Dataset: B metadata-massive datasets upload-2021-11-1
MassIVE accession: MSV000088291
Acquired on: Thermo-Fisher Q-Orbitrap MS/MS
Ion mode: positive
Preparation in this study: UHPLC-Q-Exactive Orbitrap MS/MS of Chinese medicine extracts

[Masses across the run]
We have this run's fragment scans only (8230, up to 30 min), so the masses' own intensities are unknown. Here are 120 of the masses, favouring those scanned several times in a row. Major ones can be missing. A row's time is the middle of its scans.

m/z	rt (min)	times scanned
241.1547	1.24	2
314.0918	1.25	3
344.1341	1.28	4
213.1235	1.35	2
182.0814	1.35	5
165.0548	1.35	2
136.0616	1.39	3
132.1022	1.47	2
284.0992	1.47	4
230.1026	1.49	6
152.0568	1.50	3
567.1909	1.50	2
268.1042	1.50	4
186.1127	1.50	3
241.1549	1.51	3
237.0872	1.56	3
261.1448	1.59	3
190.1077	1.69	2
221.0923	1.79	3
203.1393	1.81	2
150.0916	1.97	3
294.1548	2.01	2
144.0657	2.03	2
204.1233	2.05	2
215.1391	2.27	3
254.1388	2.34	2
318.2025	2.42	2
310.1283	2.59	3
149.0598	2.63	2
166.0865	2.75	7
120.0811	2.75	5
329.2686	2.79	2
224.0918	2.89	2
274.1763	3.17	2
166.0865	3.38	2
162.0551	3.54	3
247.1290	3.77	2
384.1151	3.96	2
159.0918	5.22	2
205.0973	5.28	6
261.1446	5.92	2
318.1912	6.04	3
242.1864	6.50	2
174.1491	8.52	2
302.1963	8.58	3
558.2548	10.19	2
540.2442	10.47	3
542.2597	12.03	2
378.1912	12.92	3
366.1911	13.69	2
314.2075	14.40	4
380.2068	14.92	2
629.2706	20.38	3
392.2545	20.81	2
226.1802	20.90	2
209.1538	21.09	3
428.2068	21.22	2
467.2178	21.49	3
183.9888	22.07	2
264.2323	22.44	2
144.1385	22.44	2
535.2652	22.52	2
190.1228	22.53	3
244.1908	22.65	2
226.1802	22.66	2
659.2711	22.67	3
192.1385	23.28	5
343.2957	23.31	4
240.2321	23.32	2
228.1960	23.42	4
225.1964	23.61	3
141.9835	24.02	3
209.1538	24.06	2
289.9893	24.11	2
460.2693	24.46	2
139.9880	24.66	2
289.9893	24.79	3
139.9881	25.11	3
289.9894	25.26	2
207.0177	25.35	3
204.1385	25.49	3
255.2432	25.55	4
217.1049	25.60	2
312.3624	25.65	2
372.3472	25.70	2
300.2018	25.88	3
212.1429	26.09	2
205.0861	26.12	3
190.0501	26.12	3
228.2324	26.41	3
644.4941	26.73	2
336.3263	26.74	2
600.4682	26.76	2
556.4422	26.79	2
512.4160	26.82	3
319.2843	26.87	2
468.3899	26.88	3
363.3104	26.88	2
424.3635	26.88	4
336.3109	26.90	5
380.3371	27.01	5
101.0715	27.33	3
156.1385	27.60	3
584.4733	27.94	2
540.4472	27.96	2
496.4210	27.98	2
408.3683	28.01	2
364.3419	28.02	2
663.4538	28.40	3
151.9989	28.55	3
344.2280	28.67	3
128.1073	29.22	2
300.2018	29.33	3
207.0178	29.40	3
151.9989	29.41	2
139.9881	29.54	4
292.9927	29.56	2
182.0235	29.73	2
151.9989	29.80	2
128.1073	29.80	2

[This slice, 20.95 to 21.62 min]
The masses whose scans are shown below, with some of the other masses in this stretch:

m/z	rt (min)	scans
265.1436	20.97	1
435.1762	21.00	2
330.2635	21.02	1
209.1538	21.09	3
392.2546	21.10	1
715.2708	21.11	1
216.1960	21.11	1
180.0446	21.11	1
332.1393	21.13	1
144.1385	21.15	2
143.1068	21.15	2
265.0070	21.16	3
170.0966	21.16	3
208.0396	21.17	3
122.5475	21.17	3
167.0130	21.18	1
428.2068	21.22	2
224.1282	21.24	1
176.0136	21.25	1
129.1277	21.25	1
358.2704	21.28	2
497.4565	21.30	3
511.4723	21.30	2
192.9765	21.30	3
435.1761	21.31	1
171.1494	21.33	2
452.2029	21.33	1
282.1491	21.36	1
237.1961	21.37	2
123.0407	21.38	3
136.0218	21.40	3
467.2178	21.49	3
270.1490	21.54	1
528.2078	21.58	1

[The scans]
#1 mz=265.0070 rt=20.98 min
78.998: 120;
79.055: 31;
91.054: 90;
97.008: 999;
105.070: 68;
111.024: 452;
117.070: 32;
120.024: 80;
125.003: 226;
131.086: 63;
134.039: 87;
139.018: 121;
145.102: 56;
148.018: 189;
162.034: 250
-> No formula scored well. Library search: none.

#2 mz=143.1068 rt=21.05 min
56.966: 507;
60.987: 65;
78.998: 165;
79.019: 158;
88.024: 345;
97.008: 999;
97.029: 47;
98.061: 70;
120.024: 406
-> Ion formula probably C8H15O2+. This spectrum alone may not be enough to confirm it. Much of the strong signal is not assigned to this ion.

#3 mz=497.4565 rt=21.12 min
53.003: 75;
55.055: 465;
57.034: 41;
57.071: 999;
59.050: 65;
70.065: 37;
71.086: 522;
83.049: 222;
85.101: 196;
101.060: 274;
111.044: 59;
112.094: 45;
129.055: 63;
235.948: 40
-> Ion formula probably C31H61O4+. Class: Fatty Acyls.
Peak assignments: m/z 53.003 C3HO+; m/z 55.055 C4H7+; m/z 57.034 C3H5O+; m/z 57.071 C4H9+; m/z 59.050 C3H7O+; m/z 71.086 C5H11+; m/z 83.049 C5H7O+; m/z 85.101 C6H13+; m/z 101.060 C5H9O2+; m/z 111.044 C6H7O2+; m/z 129.055 C6H9O3+

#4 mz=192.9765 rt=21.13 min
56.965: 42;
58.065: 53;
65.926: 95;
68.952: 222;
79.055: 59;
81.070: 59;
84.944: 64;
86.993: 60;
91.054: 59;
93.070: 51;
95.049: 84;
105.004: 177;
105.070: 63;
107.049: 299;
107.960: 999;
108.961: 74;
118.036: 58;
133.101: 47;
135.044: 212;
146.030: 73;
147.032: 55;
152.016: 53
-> No formula scored well. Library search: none.

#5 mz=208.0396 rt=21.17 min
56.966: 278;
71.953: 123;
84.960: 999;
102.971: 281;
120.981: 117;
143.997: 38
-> Likely inorganic or metal-containing ion.

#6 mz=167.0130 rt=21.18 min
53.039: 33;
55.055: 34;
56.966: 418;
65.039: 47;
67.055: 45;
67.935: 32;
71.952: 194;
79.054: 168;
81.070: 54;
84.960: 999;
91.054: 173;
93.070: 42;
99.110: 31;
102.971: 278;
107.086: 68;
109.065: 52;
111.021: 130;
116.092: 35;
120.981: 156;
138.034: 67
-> Probably not a sample metabolite as such: calcium adduct ion, CaC5H7N2O2+.

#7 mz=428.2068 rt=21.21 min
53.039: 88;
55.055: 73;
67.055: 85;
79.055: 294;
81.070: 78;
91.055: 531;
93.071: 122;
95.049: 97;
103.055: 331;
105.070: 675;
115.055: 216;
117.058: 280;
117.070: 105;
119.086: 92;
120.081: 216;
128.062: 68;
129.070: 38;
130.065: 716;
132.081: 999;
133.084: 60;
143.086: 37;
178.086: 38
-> Ion formula probably C24H30NO6+.
Peak assignments: m/z 53.039 C4H5+; m/z 55.055 C4H7+; m/z 67.055 C5H7+; m/z 79.055 C6H7+; m/z 81.070 C6H9+; m/z 91.055 C7H7+; m/z 93.071 C7H9+; m/z 95.049 C6H7O+; m/z 103.055 C8H7+; m/z 105.070 C8H9+; m/z 115.055 C9H7+; m/z 117.058 C8H7N+•; m/z 117.070 C9H9+; m/z 119.086 C9H11+; m/z 120.081 C8H10N+; m/z 130.065 C9H8N+; m/z 132.081 C9H10N+

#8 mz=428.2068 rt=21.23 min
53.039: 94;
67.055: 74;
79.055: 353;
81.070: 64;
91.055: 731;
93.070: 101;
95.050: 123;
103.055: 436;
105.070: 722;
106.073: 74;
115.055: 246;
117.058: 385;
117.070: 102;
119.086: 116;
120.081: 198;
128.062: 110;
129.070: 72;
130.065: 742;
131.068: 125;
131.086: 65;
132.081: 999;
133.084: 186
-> Ion formula probably C24H30NO6+.
Peak assignments: m/z 53.039 C4H5+; m/z 67.055 C5H7+; m/z 79.055 C6H7+; m/z 81.070 C6H9+; m/z 91.055 C7H7+; m/z 93.070 C7H9+; m/z 95.050 C6H7O+; m/z 103.055 C8H7+; m/z 105.070 C8H9+; m/z 115.055 C9H7+; m/z 117.058 C8H7N+•; m/z 117.070 C9H9+; m/z 119.086 C9H11+; m/z 120.081 C8H10N+; m/z 128.062 C10H8+•; m/z 129.070 C10H9+; m/z 130.065 C9H8N+; m/z 131.086 C10H11+; m/z 132.081 C9H10N+

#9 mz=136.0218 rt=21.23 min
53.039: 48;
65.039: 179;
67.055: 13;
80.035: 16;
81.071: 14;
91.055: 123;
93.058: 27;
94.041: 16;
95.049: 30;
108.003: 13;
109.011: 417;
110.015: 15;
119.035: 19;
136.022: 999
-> Ion formula C7H6NS+; adduct and structure open. Class: Benzothiazoles.
Peak assignments: m/z 65.039 C5H5+ (loss of C2HNS); m/z 109.011 C6H5S+ (loss of HCN); m/z 136.022 C7H6NS+ (precursor)

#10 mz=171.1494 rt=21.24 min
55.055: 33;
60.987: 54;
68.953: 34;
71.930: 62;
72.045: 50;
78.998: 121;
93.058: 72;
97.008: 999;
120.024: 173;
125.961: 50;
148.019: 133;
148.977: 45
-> Ion formula probably C9H19N2O+. This spectrum alone may not be enough to confirm it. Much of the strong signal is not assigned to this ion.

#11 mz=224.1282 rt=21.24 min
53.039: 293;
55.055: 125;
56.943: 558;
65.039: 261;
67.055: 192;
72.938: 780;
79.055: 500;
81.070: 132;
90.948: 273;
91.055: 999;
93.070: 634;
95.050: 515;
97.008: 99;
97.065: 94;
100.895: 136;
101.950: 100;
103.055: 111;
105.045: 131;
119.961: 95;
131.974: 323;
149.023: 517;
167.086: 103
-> Ion formula C12H18NO3+; adduct and structure open.
Peak assignments: m/z 53.039 C4H5+; m/z 55.055 C4H7+; m/z 65.039 C5H5+; m/z 67.055 C5H7+; m/z 79.055 C6H7+; m/z 81.070 C6H9+; m/z 91.055 C7H7+; m/z 93.070 C7H9+; m/z 95.050 C6H7O+; m/z 97.065 C6H9O+; m/z 103.055 C8H7+

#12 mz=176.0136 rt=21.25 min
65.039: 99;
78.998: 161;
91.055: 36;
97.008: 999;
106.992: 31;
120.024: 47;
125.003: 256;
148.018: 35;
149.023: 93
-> No formula scored well. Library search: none.

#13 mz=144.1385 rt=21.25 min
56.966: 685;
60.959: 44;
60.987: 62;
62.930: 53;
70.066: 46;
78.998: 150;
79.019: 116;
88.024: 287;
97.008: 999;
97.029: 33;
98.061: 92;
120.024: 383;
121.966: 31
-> Ion formula probably C8H18NO+. Much of the strong signal is not assigned to this ion.

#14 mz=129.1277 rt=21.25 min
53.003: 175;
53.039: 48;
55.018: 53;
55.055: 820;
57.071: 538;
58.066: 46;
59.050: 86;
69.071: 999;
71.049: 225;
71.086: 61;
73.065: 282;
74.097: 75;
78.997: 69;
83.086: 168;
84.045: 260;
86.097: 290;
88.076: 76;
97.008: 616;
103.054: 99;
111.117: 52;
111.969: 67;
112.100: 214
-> Mass differences fit C2H6O to 83.086, C4H8 to 73.065. Fragments with one fitting formula: 111.117 C8H15+, 86.097 C5H12N+, 83.086 C6H11+, 74.097 C4H12N+, 73.065 C4H9O+, 71.086 C5H11+, 71.049 C4H7O+, 59.050 C3H7O+. No formula scored well. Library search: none.

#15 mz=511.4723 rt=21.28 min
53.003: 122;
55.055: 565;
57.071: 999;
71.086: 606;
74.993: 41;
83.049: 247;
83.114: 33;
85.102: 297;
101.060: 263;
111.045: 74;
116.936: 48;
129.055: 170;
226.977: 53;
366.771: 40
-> Ion formula C32H63O4+; adduct and structure open. Class: Fatty Acyls.
Peak assignments: m/z 53.003 C3HO+; m/z 55.055 C4H7+; m/z 57.071 C4H9+; m/z 71.086 C5H11+; m/z 83.049 C5H7O+; m/z 85.102 C6H13+; m/z 101.060 C5H9O2+; m/z 111.045 C6H7O2+; m/z 129.055 C6H9O3+

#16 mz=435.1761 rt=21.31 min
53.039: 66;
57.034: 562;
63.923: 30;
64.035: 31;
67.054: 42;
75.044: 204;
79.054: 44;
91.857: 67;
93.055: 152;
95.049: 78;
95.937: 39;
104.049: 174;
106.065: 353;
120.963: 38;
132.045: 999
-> Fragments with one fitting formula: 106.065 C7H8N+, 104.049 C7H6N+, 95.049 C6H7O+, 93.055 C3H9O3+, 75.044 C3H7O2+. No formula scored well. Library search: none.

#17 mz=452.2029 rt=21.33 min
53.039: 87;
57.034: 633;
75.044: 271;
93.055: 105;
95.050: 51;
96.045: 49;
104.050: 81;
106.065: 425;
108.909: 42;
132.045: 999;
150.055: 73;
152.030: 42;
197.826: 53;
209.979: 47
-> Fragments with one fitting formula: 106.065 C7H8N+, 104.050 C7H6N+, 95.050 C6H7O+, 93.055 C3H9O3+, 75.044 C3H7O2+, 53.039 C4H5+. No formula scored well. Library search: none.

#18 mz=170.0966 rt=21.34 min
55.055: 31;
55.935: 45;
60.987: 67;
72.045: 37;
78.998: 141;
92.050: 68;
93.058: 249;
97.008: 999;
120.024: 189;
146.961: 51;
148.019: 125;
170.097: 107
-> Ion formula C12H12N+; adduct and structure open.

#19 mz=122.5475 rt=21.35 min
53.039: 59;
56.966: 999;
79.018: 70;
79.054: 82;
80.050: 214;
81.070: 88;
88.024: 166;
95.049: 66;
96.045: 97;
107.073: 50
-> No formula scored well. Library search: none.

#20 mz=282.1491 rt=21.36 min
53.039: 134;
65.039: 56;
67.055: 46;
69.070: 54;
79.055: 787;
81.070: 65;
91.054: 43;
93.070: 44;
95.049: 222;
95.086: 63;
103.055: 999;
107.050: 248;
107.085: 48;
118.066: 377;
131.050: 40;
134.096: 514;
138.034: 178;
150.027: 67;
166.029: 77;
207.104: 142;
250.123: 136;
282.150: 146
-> Ion formula C18H20NO2+; adduct and structure open.
Peak assignments: m/z 53.039 C4H5+; m/z 65.039 C5H5+; m/z 67.055 C5H7+; m/z 69.070 C5H9+; m/z 79.055 C6H7+; m/z 81.070 C6H9+; m/z 91.054 C7H7+; m/z 93.070 C7H9+; m/z 95.049 C6H7O+; m/z 95.086 C7H11+; m/z 103.055 C8H7+; m/z 107.050 C7H7O+; m/z 107.085 C8H11+; m/z 118.066 C8H8N+; m/z 134.096 C9H12N+; m/z 250.123 C17H16NO+ (loss of CH4O); m/z 282.150 C18H20NO2+ (precursor)

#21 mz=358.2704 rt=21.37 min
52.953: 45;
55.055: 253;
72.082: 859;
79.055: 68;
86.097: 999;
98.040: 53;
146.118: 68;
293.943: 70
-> Ion formula probably C18H36N3O4+.
Peak assignments: m/z 55.055 C4H7+; m/z 72.082 C4H10N+; m/z 79.055 C6H7+; m/z 86.097 C5H12N+; m/z 146.118 C7H16NO2+

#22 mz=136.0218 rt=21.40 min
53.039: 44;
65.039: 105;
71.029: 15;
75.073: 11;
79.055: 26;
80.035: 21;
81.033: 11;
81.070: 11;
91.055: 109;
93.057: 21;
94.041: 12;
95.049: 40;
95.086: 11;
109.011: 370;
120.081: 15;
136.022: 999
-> Ion formula C7H6NS+; adduct and structure open. Class: Benzothiazoles.
Peak assignments: m/z 65.039 C5H5+ (loss of C2HNS); m/z 109.011 C6H5S+ (loss of HCN); m/z 136.022 C7H6NS+ (precursor)

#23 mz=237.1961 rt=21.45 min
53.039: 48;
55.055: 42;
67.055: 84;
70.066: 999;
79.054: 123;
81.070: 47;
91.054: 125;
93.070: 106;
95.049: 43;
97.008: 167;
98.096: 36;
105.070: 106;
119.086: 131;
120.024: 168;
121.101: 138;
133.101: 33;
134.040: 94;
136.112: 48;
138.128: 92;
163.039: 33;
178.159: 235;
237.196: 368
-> Ion formula probably C14H25N2O+.
Peak assignments: m/z 53.039 C4H5+; m/z 55.055 C4H7+; m/z 67.055 C5H7+; m/z 70.066 C4H8N+; m/z 79.054 C6H7+; m/z 81.070 C6H9+; m/z 91.054 C7H7+; m/z 93.070 C7H9+; m/z 95.049 C6H7O+; m/z 105.070 C8H9+; m/z 119.086 C9H11+; m/z 121.101 C9H13+; m/z 136.112 C9H14N+; m/z 138.128 C9H16N+ (loss of C5H9NO); m/z 178.159 C12H20N+ (loss of C2H5NO); m/z 237.196 C14H25N2O+ (precursor)

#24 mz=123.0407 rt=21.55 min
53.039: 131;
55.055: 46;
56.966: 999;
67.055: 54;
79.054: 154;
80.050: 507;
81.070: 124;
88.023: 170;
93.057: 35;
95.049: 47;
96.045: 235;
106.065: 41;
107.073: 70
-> Fragments with one fitting formula: 67.055 C5H7+, 53.039 C4H5+. No formula scored well. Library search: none.

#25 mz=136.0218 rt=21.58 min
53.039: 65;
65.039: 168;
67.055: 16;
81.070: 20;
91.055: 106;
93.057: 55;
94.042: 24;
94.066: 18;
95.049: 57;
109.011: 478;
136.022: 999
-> Ion formula C7H6NS+; adduct and structure open. Class: Benzothiazoles.
Peak assignments: m/z 65.039 C5H5+ (loss of C2HNS); m/z 109.011 C6H5S+ (loss of HCN); m/z 136.022 C7H6NS+ (precursor)

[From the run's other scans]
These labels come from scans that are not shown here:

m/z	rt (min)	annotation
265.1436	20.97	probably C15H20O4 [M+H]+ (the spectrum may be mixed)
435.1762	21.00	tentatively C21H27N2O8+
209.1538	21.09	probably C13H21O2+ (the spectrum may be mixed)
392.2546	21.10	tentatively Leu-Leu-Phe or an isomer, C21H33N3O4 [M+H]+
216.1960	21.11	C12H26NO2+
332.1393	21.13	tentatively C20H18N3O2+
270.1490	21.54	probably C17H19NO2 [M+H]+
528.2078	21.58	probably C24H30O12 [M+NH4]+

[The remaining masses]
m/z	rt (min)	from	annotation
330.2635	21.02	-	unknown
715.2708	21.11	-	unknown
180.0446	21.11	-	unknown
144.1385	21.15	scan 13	tentatively C8H18NO+ (the spectrum may be mixed)
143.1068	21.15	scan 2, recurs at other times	tentatively C8H15O2+ (the spectrum may be mixed) (perhaps background, or a peak's tail)
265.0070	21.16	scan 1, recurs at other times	unknown (perhaps background, or a peak's tail)
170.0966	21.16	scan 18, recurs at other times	probably C12H12N+ (perhaps background, or a peak's tail)
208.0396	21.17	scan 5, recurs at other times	probably an inorganic or metal-containing ion (perhaps background, or a peak's tail)
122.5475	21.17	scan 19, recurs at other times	unknown (perhaps background, or a peak's tail)
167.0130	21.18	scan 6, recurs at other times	probably a calcium adduct ion (perhaps background, or a peak's tail)
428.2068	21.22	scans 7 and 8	tentatively C24H30NO6+
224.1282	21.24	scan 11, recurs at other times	C12H18NO3+ (perhaps background, or a peak's tail)
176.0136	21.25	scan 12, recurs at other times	unknown (perhaps background, or a peak's tail)
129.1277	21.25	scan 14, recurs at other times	unknown (perhaps background, or a peak's tail)
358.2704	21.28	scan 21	tentatively C18H36N3O4+
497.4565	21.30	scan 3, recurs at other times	tentatively C31H61O4+ (perhaps background, or a peak's tail)
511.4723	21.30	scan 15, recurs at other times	C32H63O4+ (perhaps background, or a peak's tail)
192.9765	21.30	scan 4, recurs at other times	unknown (perhaps background, or a peak's tail)
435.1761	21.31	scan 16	unknown
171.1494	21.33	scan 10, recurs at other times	tentatively C9H19N2O+ (the spectrum may be mixed) (perhaps background, or a peak's tail)
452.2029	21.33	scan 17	unknown
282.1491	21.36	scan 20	C18H20NO2+
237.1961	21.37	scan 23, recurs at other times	tentatively C14H25N2O+ (perhaps background, or a peak's tail)
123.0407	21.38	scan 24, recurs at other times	unknown (perhaps background, or a peak's tail)
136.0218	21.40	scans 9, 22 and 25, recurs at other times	C7H6NS+ (perhaps background, or a peak's tail)
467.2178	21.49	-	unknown